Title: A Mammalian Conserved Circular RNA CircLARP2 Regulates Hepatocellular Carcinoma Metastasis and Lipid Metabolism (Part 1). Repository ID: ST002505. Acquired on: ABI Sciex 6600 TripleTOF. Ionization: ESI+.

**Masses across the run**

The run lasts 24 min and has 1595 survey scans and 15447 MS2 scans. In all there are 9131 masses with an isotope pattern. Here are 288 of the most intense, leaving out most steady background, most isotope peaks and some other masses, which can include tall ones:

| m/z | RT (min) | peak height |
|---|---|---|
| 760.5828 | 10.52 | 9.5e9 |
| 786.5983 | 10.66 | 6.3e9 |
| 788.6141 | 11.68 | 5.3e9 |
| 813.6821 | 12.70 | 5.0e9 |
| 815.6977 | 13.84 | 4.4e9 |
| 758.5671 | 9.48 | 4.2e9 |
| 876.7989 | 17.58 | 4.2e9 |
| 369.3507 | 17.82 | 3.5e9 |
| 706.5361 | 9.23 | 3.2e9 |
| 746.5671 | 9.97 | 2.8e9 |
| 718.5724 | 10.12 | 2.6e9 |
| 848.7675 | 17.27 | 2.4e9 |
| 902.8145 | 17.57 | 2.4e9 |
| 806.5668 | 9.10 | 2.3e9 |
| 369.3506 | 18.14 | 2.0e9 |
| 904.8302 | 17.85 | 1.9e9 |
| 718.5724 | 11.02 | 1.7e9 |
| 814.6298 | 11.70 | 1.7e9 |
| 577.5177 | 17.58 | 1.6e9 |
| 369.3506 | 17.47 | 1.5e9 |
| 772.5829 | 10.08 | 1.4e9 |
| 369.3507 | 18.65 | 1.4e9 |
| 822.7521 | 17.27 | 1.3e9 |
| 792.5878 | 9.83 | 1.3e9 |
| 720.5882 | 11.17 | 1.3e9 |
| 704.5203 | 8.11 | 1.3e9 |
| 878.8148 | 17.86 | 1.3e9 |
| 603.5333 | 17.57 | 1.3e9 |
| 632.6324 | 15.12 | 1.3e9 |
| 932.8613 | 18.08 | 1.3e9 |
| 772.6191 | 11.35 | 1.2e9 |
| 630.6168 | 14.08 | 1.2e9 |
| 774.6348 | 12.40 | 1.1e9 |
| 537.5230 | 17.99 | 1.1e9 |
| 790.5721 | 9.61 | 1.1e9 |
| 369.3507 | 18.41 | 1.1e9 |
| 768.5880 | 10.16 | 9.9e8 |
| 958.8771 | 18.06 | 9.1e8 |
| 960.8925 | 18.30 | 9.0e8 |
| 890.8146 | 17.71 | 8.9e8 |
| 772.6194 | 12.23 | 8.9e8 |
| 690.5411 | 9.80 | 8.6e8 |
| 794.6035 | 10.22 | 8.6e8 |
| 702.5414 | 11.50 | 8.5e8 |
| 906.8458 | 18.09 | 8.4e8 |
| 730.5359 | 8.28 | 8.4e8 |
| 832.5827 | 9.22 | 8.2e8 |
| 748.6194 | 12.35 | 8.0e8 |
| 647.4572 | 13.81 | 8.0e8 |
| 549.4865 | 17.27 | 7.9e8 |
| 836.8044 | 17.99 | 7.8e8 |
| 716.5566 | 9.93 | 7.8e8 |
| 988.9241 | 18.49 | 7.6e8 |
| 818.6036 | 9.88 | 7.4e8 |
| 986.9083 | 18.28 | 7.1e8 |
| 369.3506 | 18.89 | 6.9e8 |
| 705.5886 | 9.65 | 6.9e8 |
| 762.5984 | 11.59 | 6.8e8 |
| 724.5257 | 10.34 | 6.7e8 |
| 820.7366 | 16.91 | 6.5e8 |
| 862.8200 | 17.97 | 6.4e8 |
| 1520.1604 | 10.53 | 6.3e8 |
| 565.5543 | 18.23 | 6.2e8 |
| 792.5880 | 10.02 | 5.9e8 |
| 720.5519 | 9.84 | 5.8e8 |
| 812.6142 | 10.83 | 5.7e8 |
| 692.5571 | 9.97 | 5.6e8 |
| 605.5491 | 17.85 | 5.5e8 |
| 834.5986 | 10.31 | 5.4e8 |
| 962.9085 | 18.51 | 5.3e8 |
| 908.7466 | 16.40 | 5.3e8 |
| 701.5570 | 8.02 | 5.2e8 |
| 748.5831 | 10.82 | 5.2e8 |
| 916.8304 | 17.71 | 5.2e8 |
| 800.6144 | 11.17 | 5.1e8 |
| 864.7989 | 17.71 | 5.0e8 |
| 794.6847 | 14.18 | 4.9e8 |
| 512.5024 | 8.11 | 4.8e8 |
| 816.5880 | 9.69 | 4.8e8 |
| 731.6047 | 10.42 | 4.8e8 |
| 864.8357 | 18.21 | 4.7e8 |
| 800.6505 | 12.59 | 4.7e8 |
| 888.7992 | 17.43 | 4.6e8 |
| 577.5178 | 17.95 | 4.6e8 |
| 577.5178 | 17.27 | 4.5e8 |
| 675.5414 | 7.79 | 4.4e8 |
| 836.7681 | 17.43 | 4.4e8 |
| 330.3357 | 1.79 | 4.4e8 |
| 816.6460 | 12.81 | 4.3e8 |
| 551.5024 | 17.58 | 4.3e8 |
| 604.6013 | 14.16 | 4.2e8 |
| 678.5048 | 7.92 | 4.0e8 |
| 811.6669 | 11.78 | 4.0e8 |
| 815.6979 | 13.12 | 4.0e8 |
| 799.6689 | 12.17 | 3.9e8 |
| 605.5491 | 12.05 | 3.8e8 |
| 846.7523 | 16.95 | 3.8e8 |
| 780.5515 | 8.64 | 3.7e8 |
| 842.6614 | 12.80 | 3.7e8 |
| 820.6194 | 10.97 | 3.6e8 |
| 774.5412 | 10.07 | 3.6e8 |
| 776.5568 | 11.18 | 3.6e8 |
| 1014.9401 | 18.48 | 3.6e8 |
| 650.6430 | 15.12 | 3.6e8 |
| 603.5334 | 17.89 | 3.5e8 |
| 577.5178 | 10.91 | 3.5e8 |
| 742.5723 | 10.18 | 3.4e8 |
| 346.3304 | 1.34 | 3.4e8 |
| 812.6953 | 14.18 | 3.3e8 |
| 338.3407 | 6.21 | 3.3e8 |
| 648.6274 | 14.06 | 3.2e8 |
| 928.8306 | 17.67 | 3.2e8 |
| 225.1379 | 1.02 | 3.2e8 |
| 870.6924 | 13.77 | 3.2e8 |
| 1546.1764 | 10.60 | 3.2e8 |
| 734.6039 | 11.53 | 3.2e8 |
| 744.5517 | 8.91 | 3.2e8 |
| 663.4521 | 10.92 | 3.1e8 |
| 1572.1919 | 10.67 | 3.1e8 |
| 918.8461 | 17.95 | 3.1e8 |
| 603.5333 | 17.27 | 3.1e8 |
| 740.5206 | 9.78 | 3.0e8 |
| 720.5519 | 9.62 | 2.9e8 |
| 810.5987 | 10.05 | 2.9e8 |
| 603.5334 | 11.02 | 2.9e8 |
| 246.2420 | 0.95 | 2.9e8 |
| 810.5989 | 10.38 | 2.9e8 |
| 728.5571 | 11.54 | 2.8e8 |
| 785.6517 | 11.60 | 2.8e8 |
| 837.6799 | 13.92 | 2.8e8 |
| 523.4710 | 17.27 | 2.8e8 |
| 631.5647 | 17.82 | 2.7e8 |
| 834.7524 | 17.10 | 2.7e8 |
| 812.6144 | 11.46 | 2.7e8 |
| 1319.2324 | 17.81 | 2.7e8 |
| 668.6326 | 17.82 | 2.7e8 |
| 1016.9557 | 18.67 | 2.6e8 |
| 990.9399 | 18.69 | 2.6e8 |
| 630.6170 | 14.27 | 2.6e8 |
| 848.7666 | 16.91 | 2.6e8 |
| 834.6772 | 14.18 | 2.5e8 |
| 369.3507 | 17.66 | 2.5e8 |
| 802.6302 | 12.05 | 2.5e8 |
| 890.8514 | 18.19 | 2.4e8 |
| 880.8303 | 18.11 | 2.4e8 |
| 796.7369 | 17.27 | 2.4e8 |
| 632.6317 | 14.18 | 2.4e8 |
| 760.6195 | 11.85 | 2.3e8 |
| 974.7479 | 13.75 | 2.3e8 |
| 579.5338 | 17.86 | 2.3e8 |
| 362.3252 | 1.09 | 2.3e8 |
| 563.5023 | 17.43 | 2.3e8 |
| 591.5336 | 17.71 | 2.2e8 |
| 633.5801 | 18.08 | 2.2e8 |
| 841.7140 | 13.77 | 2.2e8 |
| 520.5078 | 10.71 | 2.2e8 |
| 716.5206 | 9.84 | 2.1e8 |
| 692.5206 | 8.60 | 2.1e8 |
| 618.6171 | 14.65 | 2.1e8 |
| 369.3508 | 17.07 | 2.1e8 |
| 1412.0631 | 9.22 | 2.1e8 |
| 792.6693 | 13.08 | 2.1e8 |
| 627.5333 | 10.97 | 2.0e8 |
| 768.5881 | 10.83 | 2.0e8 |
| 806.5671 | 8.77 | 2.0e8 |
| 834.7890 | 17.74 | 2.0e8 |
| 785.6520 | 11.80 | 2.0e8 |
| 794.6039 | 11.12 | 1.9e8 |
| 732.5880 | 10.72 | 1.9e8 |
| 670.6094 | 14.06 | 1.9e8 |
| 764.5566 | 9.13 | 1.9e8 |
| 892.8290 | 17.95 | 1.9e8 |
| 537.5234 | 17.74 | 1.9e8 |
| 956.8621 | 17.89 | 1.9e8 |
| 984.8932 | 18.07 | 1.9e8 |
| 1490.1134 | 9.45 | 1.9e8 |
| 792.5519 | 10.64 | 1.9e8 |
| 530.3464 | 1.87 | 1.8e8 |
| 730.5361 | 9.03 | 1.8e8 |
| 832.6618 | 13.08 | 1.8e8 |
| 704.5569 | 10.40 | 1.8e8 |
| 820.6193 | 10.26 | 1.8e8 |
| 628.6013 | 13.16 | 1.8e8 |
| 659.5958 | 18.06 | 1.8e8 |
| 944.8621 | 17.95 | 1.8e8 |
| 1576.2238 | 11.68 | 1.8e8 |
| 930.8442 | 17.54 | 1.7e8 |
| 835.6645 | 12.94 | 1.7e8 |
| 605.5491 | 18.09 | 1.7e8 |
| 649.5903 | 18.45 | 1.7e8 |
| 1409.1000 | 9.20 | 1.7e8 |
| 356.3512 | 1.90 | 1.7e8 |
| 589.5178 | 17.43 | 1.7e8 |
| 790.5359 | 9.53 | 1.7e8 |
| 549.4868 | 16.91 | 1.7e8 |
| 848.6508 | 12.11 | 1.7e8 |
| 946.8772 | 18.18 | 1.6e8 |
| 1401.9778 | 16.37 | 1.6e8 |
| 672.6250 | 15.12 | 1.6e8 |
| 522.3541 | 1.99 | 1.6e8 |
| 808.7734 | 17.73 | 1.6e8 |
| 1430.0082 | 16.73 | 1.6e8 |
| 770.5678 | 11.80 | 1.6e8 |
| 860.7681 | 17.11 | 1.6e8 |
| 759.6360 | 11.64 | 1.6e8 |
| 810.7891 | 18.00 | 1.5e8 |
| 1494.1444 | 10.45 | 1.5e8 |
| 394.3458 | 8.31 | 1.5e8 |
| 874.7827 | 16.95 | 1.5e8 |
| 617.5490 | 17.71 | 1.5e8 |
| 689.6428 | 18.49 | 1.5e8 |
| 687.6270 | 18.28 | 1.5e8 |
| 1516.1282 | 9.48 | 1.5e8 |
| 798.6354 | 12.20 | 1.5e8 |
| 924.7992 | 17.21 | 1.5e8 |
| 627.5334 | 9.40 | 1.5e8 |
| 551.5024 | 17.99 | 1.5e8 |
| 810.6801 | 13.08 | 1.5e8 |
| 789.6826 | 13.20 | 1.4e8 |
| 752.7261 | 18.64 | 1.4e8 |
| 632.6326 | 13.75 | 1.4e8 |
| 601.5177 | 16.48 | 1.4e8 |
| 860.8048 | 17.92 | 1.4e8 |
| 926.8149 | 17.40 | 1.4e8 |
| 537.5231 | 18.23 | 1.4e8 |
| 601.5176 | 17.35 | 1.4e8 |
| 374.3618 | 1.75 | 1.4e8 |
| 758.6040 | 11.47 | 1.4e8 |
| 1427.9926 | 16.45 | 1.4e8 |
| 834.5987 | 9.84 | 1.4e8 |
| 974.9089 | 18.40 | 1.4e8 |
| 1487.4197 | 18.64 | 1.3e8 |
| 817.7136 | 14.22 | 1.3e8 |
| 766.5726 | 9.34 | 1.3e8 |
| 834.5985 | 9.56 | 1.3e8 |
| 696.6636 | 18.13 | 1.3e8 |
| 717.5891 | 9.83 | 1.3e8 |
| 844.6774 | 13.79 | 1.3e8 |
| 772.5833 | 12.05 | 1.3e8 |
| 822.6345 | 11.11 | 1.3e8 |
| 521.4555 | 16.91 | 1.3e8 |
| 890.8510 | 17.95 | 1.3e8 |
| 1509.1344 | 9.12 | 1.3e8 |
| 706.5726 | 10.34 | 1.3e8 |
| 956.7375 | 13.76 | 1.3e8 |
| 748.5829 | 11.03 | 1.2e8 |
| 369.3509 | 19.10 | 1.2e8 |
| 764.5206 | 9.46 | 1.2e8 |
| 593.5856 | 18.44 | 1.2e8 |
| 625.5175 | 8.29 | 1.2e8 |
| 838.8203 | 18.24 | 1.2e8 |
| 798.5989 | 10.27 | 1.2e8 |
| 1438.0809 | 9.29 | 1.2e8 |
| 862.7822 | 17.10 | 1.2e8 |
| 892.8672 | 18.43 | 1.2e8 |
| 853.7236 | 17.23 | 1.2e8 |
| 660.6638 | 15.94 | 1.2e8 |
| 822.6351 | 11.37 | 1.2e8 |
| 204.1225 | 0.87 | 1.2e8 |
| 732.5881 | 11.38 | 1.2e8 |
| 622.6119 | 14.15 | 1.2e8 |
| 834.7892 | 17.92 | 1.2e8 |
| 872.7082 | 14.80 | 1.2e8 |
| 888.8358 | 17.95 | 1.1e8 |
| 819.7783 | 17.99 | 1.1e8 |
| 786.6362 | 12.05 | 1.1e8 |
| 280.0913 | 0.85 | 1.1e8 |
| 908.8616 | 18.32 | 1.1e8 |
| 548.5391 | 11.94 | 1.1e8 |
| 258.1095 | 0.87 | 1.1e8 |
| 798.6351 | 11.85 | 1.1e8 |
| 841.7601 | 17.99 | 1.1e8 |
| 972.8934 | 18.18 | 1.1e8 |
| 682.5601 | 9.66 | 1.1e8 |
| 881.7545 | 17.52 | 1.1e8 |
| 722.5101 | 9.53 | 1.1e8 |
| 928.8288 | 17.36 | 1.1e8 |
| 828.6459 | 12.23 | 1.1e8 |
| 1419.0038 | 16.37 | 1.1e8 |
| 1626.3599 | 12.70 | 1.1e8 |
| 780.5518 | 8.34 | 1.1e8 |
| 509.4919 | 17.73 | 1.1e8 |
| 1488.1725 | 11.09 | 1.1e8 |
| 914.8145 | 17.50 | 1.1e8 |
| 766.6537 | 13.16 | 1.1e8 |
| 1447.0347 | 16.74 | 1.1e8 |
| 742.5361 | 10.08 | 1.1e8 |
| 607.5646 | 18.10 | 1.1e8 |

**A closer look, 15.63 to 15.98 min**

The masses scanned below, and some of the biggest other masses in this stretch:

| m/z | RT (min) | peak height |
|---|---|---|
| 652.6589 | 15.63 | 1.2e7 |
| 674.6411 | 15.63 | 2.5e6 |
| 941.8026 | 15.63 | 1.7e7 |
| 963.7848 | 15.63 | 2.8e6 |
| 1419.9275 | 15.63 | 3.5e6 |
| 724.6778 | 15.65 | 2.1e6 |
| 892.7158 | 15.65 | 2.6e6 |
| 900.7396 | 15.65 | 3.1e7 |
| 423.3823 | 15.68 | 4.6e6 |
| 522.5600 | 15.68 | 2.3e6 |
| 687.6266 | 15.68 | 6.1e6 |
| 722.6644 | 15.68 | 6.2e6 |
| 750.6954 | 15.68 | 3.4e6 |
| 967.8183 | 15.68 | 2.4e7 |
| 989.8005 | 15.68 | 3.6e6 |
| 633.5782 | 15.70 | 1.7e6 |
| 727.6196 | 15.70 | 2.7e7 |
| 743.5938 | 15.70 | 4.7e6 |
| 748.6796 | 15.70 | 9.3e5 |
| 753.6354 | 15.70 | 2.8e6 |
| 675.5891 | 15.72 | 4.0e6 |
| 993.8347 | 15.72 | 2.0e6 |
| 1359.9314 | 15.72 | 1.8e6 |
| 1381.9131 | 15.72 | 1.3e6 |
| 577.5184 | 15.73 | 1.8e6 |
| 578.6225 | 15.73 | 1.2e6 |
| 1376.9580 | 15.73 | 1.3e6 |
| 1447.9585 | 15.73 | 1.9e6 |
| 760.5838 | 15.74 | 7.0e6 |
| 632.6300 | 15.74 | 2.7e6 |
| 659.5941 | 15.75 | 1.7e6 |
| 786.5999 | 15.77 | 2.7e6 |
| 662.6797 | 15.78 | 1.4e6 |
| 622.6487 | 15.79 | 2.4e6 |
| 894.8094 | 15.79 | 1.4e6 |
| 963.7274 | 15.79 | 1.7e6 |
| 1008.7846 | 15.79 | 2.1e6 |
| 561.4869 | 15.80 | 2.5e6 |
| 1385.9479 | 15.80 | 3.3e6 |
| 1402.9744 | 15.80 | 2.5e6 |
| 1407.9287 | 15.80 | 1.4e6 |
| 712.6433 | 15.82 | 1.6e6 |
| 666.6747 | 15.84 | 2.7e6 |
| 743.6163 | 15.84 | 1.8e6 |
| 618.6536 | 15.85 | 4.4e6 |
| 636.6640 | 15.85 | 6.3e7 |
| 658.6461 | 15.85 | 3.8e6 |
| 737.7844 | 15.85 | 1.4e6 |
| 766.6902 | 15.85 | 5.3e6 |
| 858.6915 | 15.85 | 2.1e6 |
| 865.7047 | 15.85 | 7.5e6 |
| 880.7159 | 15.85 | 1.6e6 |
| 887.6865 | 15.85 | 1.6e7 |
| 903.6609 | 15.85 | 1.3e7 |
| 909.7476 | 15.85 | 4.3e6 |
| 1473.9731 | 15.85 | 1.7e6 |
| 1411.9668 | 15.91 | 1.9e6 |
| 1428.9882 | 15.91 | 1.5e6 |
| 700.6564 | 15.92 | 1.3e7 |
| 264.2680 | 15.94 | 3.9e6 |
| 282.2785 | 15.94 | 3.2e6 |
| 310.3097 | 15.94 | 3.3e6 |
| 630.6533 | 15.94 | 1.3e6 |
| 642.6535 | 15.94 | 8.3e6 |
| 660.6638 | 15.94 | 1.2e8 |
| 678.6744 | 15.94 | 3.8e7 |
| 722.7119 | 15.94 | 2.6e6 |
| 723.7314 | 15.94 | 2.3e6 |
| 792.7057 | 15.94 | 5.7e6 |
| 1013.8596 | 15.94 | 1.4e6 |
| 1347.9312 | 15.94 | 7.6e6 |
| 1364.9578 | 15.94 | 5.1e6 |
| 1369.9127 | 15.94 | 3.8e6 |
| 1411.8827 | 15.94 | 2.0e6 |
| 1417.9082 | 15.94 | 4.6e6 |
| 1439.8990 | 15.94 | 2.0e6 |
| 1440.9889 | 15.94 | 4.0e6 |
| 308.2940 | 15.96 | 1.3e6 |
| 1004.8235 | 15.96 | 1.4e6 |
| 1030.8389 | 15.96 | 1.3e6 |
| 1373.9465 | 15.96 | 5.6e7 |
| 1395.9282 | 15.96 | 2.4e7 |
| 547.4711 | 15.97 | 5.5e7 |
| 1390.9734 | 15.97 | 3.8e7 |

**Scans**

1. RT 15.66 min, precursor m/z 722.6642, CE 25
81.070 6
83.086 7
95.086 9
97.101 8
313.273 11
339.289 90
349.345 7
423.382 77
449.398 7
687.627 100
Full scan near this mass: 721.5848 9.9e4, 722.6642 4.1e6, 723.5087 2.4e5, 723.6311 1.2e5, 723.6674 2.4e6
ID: Lipid: DG 18:1_24:1 (C45H84O5, [M+NH4]+). Double-bond positions are not determined.
Annotated peaks:
- m/z 81.070 C6H9+
- m/z 83.086 C6H11+
- m/z 95.086 C7H11+
- m/z 97.101 C7H13+
- m/z 339.289 C21H39O3+
- m/z 449.398 C29H53O3+
- m/z 687.627 C45H83O4+

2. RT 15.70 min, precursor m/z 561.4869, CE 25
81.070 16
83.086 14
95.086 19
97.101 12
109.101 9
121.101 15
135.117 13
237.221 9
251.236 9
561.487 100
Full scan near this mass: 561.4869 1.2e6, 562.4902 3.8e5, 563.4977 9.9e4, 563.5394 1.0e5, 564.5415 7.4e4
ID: The ion is C36H65O4+. Confidence 1.00. Likely class: Glycerolipids.
Annotated peaks:
- m/z 81.070 C6H9+
- m/z 83.086 C6H11+
- m/z 95.086 C7H11+
- m/z 97.101 C7H13+
- m/z 109.101 C8H13+
- m/z 121.101 C9H13+
- m/z 135.117 C10H15+
- m/z 237.221 C16H29O+
- m/z 251.236 C17H31O+
- m/z 561.487 C36H65O4+ (precursor)

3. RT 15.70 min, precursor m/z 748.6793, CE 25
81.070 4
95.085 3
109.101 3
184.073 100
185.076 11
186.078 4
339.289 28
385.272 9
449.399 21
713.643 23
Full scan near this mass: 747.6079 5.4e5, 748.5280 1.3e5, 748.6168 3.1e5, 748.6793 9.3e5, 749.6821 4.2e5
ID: DG 18:1_26:2, C47H86O5, [M+NH4]+; diacylglycerol by its class-specific fragments. Double-bond positions are not determined.
Annotated peaks:
- m/z 81.070 C6H9+
- m/z 339.289 C21H39O3+
- m/z 449.399 C29H53O3+
- m/z 713.643 C47H85O4+

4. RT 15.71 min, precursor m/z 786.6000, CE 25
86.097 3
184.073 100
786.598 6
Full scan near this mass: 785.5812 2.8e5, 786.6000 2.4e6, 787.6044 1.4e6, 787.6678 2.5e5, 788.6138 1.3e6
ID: The ion is C44H85NO8P+. Confidence 1.00. Likely class: Glycerophospholipids.
Annotated peaks:
- m/z 184.073 C5H15NO4P+
- m/z 786.598 C44H85NO8P+ (precursor)

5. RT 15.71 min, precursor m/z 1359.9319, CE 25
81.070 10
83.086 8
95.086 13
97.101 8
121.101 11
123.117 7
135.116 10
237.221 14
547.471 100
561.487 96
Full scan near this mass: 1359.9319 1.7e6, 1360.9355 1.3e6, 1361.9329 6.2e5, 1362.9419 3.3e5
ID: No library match. Formula: undetermined. By mass alone: 135.116 C10H15+, 123.117 C9H15+, 121.101 C9H13+, 97.101 C7H13+, 95.086 C7H11+, 83.086 C6H11+, 81.070 C6H9+.

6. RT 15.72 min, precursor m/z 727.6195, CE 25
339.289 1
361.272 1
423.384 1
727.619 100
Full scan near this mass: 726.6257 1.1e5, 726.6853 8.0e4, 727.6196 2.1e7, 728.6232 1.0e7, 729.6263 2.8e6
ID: Comes out with scan 1, and together they fit one molecule, C45H84O5, as [M+NH4]+ there and [M+Na]+ here. The ion is then C45H84NaO5+.
Annotated peaks:
- m/z 339.289 C21H39O3+
- m/z 361.272 C21H38NaO3+
- m/z 423.384 C27H51O3+
- m/z 727.619 C45H84NaO5+ (precursor)

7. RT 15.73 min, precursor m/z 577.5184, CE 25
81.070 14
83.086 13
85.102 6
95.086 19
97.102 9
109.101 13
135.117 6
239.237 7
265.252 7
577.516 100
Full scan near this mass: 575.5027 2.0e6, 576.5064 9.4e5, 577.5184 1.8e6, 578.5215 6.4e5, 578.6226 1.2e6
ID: The ion is C37H69O4+. Confidence 1.00. Likely class: Glycerolipids.
Annotated peaks:
- m/z 81.070 C6H9+
- m/z 83.086 C6H11+
- m/z 85.102 C6H13+
- m/z 95.086 C7H11+
- m/z 97.102 C7H13+
- m/z 109.101 C8H13+
- m/z 135.117 C10H15+
- m/z 239.237 C16H31O+
- m/z 265.252 C18H33O+
- m/z 577.516 C37H69O4+ (precursor)

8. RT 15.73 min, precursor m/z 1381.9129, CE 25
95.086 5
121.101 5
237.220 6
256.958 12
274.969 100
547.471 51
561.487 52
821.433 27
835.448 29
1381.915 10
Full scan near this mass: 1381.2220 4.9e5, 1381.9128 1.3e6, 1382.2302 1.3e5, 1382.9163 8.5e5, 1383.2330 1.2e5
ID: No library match. Formula: undetermined. By mass alone: 121.101 C9H13+, 95.086 C7H11+.

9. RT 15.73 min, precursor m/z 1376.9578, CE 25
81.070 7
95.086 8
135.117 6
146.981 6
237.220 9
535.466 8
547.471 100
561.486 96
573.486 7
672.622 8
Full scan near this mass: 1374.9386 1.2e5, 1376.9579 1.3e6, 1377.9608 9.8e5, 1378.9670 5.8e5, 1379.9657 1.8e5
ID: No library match. Formula: undetermined. By mass alone: 135.117 C10H15+, 95.086 C7H11+, 81.070 C6H9+.

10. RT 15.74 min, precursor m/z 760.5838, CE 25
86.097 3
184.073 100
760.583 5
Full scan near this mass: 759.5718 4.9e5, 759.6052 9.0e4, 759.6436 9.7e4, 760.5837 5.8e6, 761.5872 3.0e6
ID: C42H83NO8P+; most likely C42H82NO8P as [M+H]+. No structure assigned. Confidence 0.94. Likely class: Glycerophospholipids.
Annotated peaks:
- m/z 184.073 C5H15NO4P+
- m/z 760.583 C42H83NO8P+ (precursor)

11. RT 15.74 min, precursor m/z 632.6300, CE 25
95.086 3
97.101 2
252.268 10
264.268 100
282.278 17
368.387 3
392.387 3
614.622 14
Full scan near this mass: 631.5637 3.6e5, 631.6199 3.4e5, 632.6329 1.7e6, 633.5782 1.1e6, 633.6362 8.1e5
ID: Level 3: Cer 18:1;O2/24:0 | C42H83NO3 | [M+H-H2O]+.
Annotated peaks:
- m/z 252.268 C17H34N+
- m/z 264.268 C18H34N+
- m/z 282.278 C18H36NO+

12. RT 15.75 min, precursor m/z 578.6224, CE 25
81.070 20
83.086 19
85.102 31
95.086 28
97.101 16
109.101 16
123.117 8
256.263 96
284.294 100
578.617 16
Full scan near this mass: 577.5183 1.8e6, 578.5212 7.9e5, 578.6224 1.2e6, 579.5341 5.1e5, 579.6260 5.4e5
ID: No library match. Tentative formulas, best first: C39H80NO+, score 0.83. Assuming C39H80NO+: fragment formulas: 284.294 C18H38NO+, 256.263 C16H34NO+, 123.117 C9H15+, 109.101 C8H13+, 97.101 C7H13+, 95.086 C7H11+, 85.102 C6H13+, 83.086 C6H11+, 81.070 C6H9+.

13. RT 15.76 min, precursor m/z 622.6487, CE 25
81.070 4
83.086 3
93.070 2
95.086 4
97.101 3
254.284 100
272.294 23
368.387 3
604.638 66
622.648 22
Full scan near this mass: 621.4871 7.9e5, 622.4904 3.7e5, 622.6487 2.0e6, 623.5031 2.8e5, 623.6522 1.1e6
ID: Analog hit: Cer 42:0;O2 | [M+H]+ | delta -30.0106 | -CH2O. 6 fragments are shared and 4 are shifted. That gives C41H83NO2 ([M+H]+). The link is tentative.
Annotated peaks:
- m/z 95.086 C7H11+
- m/z 97.101 C7H13+
- m/z 254.284 C17H36N+
- m/z 272.294 C17H38NO+
- m/z 604.638 C41H82NO+
- m/z 622.648 C41H84NO2+ (precursor)

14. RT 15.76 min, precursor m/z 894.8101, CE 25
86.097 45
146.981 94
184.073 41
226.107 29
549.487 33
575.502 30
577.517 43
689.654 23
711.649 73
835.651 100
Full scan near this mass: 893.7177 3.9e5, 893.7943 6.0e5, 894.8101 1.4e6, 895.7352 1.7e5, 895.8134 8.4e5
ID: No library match. Formula: undetermined. By mass alone: 86.097 C5H12N+.

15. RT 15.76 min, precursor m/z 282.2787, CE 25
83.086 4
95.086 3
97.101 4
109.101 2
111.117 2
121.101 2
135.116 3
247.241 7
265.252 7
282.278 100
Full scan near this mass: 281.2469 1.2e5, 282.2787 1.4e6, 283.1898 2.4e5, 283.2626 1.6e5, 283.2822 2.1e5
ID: The ion is C18H36NO+. Confidence 0.99. Likely class: Fatty Acyls.
Annotated peaks:
- m/z 83.086 C6H11+
- m/z 95.086 C7H11+
- m/z 97.101 C7H13+
- m/z 109.101 C8H13+
- m/z 111.117 C8H15+
- m/z 121.101 C9H13+
- m/z 135.116 C10H15+
- m/z 247.241 C18H31+
- m/z 282.278 C18H36NO+ (precursor)

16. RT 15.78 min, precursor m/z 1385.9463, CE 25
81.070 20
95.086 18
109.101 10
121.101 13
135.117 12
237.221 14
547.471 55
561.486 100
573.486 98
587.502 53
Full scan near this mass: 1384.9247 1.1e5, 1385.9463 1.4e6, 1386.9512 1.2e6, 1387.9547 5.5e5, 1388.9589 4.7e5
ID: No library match. Formula: undetermined. By mass alone: 135.117 C10H15+, 121.101 C9H13+, 109.101 C8H13+, 95.086 C7H11+, 81.070 C6H9+.

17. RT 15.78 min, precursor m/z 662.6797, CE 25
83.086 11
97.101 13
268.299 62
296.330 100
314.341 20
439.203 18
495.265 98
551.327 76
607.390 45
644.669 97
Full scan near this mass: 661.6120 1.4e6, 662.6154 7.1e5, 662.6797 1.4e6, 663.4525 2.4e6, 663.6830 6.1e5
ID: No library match. Formula: undetermined. By mass alone: 97.101 C7H13+, 83.086 C6H11+.

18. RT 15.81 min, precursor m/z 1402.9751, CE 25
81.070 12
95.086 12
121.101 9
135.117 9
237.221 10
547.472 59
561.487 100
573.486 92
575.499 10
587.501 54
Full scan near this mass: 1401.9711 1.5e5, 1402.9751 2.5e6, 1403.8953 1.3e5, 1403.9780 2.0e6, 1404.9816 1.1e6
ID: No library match. Formula: undetermined. By mass alone: 135.117 C10H15+, 121.101 C9H13+, 95.086 C7H11+, 81.070 C6H9+.

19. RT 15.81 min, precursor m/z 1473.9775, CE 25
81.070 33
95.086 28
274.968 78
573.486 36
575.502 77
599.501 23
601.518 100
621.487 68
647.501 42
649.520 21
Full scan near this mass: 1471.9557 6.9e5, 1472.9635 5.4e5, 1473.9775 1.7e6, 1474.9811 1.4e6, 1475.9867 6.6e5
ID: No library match. Formula: undetermined. By mass alone: 95.086 C7H11+, 81.070 C6H9+.

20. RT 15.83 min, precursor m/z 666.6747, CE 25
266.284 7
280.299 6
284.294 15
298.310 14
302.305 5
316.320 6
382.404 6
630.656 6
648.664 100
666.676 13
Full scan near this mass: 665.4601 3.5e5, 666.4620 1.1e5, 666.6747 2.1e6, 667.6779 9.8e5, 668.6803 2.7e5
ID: A weak lead: Cer 43:0;O2, C43H87NO3, [M+H]+. Confidence 0.53.
Annotated peaks:
- m/z 266.284 C18H36N+
- m/z 280.299 C19H38N+
- m/z 284.294 C18H38NO+
- m/z 298.310 C19H40NO+
- m/z 302.305 C18H40NO2+
- m/z 382.404 C25H52NO+
- m/z 630.656 C43H84NO+
- m/z 648.664 C43H86NO2+
- m/z 666.676 C43H88NO3+ (precursor)

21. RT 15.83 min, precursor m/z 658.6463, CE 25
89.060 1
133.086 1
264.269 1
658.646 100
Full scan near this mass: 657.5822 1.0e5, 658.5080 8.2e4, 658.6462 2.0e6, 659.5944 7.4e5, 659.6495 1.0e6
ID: C42H85NNaO2+; most likely C42H85NO2 as [M+Na]+. No structure assigned. Another ion of the same compound would help confirm this. Confidence 0.93.
Annotated peaks:
- m/z 264.269 C18H34N+
- m/z 658.646 C42H85NNaO2+ (precursor)

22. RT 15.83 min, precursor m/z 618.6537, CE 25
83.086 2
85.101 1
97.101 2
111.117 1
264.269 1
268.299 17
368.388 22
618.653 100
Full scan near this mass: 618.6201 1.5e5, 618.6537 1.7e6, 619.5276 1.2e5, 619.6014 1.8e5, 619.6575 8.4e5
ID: The ion is C42H84NO+. Confidence 0.96.
Annotated peaks:
- m/z 83.086 C6H11+
- m/z 97.101 C7H13+
- m/z 111.117 C8H15+
- m/z 264.269 C18H34N+
- m/z 268.299 C18H38N+
- m/z 368.388 C24H50NO+
- m/z 618.653 C42H84NO+ (precursor)

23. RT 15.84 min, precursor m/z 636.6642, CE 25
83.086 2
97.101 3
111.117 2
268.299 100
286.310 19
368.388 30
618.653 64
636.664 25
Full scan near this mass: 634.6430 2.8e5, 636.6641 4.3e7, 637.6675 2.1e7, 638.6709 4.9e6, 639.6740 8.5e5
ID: Appears at about the same time as scan 21, and the two masses fit one molecule, C42H85NO2, as [M+Na]+ there and [M+H]+ here. Tentatively N-[(2S,3R)-3-hydroxyoctadecan-2-yl]tetracosanamide, CCCCCCCCCCCCCCCCCCCCCCCC(=O)NC(C)C(O)CCCCCCCCCCCCCCC or a related isomer (C42H85NO2, [M+H]+). Confidence 0.53.
Annotated peaks:
- m/z 268.299 C18H38N+
- m/z 286.310 C18H40NO+
- m/z 368.388 C24H50NO+
- m/z 618.653 C42H84NO+
- m/z 636.664 C42H86NO2+ (precursor)

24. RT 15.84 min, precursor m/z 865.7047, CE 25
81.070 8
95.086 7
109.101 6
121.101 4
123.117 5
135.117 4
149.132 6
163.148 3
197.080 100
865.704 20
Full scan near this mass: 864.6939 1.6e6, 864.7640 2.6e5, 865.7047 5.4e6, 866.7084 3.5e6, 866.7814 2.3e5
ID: Tentative composition C59H93O4+. Another ion of the same compound would help confirm this. Confidence 0.75.
Annotated peaks:
- m/z 81.070 C6H9+
- m/z 95.086 C7H11+
- m/z 109.101 C8H13+
- m/z 123.117 C9H15+
- m/z 149.132 C11H17+
- m/z 197.080 C10H13O4+
- m/z 865.704 C59H93O4+ (precursor)

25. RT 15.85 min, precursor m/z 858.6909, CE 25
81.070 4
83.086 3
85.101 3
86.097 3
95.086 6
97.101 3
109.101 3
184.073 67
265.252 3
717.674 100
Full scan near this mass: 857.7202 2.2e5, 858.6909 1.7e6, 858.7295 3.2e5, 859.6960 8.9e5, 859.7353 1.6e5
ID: The ion is C49H97NO8P+. Confidence 1.00. Likely class: Glycerophospholipids.
Annotated peaks:
- m/z 81.070 C6H9+
- m/z 95.086 C7H11+
- m/z 184.073 C5H15NO4P+
- m/z 717.674 C47H89O4+

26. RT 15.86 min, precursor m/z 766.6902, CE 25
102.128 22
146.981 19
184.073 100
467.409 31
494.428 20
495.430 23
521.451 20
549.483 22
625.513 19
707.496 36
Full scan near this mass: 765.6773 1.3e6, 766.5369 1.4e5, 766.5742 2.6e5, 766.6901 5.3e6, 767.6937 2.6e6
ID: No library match. Formula: undetermined. By mass alone: 102.128 C6H16N+.

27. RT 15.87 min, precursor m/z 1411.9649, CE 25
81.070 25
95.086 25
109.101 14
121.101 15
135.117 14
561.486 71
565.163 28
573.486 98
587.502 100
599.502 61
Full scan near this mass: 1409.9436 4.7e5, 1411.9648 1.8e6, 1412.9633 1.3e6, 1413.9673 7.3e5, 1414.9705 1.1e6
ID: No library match. Formula: undetermined. By mass alone: 135.117 C10H15+, 121.101 C9H13+, 109.101 C8H13+, 95.086 C7H11+, 81.070 C6H9+.

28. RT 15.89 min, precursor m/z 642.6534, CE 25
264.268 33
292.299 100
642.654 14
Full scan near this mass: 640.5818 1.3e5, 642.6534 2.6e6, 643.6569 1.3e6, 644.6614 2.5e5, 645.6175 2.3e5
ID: A weak lead: Cer 44:1;O2, C44H87NO3, [M+H-2H2O]+. Another ion of the same compound would help confirm this. Confidence 0.50.
Annotated peaks:
- m/z 264.268 C18H34N+
- m/z 292.299 C20H38N+
- m/z 642.654 C44H84NO+ (precursor)

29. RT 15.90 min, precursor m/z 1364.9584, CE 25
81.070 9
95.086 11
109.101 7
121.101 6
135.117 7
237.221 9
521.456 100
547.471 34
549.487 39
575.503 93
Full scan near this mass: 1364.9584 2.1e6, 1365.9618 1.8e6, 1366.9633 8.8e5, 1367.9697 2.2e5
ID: Tentative composition C73H140NO17P2+. Another ion of the same compound would help confirm this. Much of the strong signal is not assigned to this ion.

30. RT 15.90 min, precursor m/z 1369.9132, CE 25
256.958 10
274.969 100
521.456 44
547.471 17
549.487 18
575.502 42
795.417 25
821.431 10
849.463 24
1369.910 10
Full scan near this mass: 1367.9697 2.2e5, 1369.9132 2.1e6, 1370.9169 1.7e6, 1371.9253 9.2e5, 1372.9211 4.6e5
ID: Comes out with scan 29, and together they fit one molecule, C73H136O17P2, as [M+NH4]+ there and [M+Na]+ here. So this ion is probably C73H136NaO17P2+.

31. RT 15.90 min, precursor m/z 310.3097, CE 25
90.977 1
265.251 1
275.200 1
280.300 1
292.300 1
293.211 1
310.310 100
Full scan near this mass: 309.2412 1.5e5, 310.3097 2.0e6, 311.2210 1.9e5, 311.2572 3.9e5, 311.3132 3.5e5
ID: Tentative composition C20H40NO+. This scan alone may not settle the call.

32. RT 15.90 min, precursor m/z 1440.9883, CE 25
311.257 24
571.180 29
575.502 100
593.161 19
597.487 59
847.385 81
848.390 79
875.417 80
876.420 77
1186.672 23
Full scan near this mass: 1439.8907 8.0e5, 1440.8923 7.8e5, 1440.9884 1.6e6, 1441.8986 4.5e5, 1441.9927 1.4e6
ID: Tentative composition C79H144NO17P2+. This scan alone may not settle the call. Much of the strong signal is not assigned to this ion.

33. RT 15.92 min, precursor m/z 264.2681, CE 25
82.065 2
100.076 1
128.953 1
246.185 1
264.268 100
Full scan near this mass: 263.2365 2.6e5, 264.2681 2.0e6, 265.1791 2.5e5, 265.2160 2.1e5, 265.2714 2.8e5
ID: The ion is C18H34N+. This scan alone may not settle the call.

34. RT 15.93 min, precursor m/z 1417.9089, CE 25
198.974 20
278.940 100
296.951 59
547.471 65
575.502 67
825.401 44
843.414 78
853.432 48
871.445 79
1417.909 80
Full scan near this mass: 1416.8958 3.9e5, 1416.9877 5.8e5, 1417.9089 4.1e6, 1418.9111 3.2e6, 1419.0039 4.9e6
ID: Tentative composition C77H136NaO17P2+. Much of the strong signal is not assigned to this ion.

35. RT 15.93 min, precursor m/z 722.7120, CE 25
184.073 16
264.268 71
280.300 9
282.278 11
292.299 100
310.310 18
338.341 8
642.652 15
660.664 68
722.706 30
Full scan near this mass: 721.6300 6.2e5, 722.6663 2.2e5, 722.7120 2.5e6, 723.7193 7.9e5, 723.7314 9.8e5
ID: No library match. Tentative formulas, best first: C45H92N3O3+, score 0.08.

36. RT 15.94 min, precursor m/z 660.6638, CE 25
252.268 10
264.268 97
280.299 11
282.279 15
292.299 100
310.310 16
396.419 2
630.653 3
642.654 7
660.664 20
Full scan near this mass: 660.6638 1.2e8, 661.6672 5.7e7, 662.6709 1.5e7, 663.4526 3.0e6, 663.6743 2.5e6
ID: Elutes with scan 28, and together they fit one molecule, C44H87NO3, as [M+H-2H2O]+ there and [M+H-H2O]+ here. The ion is then C44H86NO2+.
Annotated peaks:
- m/z 252.268 C17H34N+
- m/z 264.268 C18H34N+
- m/z 280.299 C19H38N+
- m/z 282.279 C18H36NO+
- m/z 292.299 C20H38N+
- m/z 310.310 C20H40NO+
- m/z 642.654 C44H84NO+
- m/z 660.664 C44H86NO2+ (precursor)

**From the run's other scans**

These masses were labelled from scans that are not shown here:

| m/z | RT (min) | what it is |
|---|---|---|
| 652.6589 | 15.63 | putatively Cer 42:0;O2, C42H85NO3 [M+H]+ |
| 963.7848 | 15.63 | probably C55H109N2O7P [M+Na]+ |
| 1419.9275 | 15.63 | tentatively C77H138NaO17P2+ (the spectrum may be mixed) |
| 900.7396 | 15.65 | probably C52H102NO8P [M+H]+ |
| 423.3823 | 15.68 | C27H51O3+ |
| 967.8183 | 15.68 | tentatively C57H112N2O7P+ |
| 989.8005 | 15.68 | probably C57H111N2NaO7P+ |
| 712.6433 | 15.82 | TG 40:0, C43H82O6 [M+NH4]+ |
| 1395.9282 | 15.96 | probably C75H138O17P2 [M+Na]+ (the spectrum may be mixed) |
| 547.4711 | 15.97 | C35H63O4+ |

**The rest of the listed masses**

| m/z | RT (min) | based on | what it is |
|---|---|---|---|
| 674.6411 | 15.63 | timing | probably [M+Na]+ of the molecule that gives 652.6589 (putatively Cer 42:0;O2) |
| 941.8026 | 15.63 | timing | probably [M+H]+ of the molecule that gives 963.7848 (C55H109N2O7P) |
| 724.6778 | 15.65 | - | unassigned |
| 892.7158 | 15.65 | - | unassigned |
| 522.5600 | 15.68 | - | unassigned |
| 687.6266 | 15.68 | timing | probably [M+H-H2O]+ of the molecule that gives 722.6644 (DG 18:1_24:1) |
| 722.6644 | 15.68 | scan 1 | DG 18:1_24:1, C45H84O5 [M+NH4]+ |
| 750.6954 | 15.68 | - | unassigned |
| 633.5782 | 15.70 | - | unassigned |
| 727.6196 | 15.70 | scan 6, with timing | probably [M+Na]+ of the molecule that gives 722.6644 (DG 18:1_24:1) |
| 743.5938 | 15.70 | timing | probably [M+K]+ of the molecule that gives 722.6644 (DG 18:1_24:1) |
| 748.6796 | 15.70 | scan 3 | DG 18:1_26:2, C47H86O5 [M+NH4]+ |
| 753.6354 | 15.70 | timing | probably [M+Na]+ of the molecule that gives 748.6796 (DG 18:1_26:2) |
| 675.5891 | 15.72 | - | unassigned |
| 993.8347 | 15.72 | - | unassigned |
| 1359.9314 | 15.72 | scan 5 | unassigned |
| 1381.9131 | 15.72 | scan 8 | unassigned |
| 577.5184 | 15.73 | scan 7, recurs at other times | C37H69O4+ (perhaps background, or a peak's tail) |
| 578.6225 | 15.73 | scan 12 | unassigned |
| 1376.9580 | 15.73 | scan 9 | unassigned |
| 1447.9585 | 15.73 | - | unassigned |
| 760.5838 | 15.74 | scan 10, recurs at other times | probably C42H82NO8P [M+H]+ (perhaps background, or a peak's tail) |
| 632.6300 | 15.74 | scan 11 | Cer 18:1;O2/24:0, C42H83NO3 [M+H-H2O]+ |
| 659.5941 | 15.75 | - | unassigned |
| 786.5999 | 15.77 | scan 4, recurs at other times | C44H85NO8P+ (perhaps background, or a peak's tail) |
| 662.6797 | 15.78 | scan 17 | unassigned |
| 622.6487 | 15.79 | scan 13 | probably C41H83NO2 [M+H]+ |
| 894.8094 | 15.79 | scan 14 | unassigned |
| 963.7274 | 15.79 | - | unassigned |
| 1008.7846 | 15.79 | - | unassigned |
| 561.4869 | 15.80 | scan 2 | C36H65O4+ |
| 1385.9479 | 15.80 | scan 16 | unassigned |
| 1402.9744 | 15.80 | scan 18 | unassigned |
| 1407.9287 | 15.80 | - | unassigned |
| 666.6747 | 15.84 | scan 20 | tentatively Cer 43:0;O2, C43H87NO3 [M+H]+ |
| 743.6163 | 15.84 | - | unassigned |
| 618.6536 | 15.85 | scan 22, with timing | probably [M+H-H2O]+ of the molecule that gives 636.6640 (C42H85NO2) |
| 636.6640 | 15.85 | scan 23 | tentatively N-[(2S,3R)-3-hydroxyoctadecan-2-yl]tetracosanamide or an isomer, C42H85NO2 [M+H]+ |
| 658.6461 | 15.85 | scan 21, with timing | probably [M+Na]+ of the molecule that gives 636.6640 (C42H85NO2) |
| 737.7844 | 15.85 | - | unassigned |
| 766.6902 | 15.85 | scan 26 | unassigned |
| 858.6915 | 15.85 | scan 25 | C49H97NO8P+ |
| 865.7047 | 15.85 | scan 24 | tentatively C59H93O4+, which with 887.6865 and 903.6609 fits [M+H]+ of C59H92O4 |
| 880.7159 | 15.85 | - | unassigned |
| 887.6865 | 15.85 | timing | probably [M+Na]+ of the molecule that gives 865.7047 (tentatively C59H92O4) |
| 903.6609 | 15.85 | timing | probably [M+K]+ of the molecule that gives 865.7047 (tentatively C59H92O4) |
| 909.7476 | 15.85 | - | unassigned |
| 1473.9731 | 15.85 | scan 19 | unassigned |
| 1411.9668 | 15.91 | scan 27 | unassigned |
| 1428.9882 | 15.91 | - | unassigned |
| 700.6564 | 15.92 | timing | probably [M+Na]+ of the molecule that gives 642.6535 (tentatively Cer 44:1;O2) |
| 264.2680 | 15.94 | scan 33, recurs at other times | probably C18H34N+ (perhaps background, or a peak's tail) |
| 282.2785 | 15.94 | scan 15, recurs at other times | C18H36NO+ (perhaps background, or a peak's tail) |
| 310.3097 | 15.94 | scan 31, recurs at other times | tentatively C20H40NO+ (perhaps background, or a peak's tail) |
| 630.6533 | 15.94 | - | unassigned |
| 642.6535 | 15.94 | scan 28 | tentatively Cer 44:1;O2, C44H87NO3 [M+H-2H2O]+ |
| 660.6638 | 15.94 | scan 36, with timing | probably [M+H-H2O]+ of the molecule that gives 642.6535 (tentatively Cer 44:1;O2) |
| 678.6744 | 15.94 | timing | probably [M+H]+ of the molecule that gives 642.6535 (tentatively Cer 44:1;O2) |
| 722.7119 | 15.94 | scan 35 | unassigned |
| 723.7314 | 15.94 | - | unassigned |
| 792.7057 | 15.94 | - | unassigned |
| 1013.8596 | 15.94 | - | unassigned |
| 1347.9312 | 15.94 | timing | probably [M+H]+ of the molecule that gives 1364.9578 (tentatively C73H136O17P2) |
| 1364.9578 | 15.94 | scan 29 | tentatively C73H140NO17P2+ (the spectrum may be mixed), which with 1347.9312 and 1369.9127 fits [M+NH4]+ of C73H136O17P2 |
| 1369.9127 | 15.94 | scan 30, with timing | probably [M+Na]+ of the molecule that gives 1364.9578 (tentatively C73H136O17P2) |
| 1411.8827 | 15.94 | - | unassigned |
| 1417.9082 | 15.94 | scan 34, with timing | tentatively C77H136NaO17P2+ (the spectrum may be mixed), though it may just be [M+2Na-H]+ of the molecule that gives 1395.9282 (C75H138O17P2) |
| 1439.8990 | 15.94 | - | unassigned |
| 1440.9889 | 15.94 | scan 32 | tentatively C79H144NO17P2+ (the spectrum may be mixed) |
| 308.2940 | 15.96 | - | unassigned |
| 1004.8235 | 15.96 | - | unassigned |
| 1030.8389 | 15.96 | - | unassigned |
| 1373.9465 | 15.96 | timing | probably [M+H]+ of the molecule that gives 1395.9282 (C75H138O17P2) |
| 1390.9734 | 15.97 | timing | probably [M+NH4]+ of the molecule that gives 1395.9282 (C75H138O17P2) |

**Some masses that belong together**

- At 15.63 min, 2 masses probably come from one molecule, putatively Cer 42:0;O2 (C42H85NO3): 652.6589 [M+H]+ and 674.6411 [M+Na]+.
- At 15.63 min, 2 masses probably come from one molecule, C55H109N2O7P: 963.7848 [M+Na]+ and 941.8026 [M+H]+.
- At 15.68 min, 4 masses probably come from one molecule, DG 18:1_24:1 (C45H84O5): 722.6644 [M+NH4]+, 727.6196 [M+Na]+, 743.5938 [M+K]+ and 687.6266 [M+H-H2O]+.
- At 15.70 min, 2 masses probably come from one molecule, DG 18:1_26:2 (C47H86O5): 748.6796 [M+NH4]+ and 753.6354 [M+Na]+.
- At 15.85 min, 3 masses probably come from one molecule, tentatively N-[(2S,3R)-3-hydroxyoctadecan-2-yl]tetracosanamide or an isomer (C42H85NO2): 636.6640 [M+H]+, 658.6461 [M+Na]+ and 618.6536 [M+H-H2O]+.
- At 15.85 min, 3 masses probably come from one molecule, C59H92O4: 865.7047 [M+H]+, 887.6865 [M+Na]+ and 903.6609 [M+K]+.
- At 15.94 min, 4 masses probably come from one molecule, tentatively Cer 44:1;O2 (C44H87NO3): 642.6535 [M+H-2H2O]+, 678.6744 [M+H]+, 700.6564 [M+Na]+ and 660.6638 [M+H-H2O]+.
- At 15.94 min, 3 masses probably come from one molecule, C73H136O17P2: 1364.9578 [M+NH4]+, 1347.9312 [M+H]+ and 1369.9127 [M+Na]+.
- At 15.96 min, 3 masses probably come from one molecule, C75H138O17P2: 1395.9282 [M+Na]+, 1373.9465 [M+H]+ and 1390.9734 [M+NH4]+.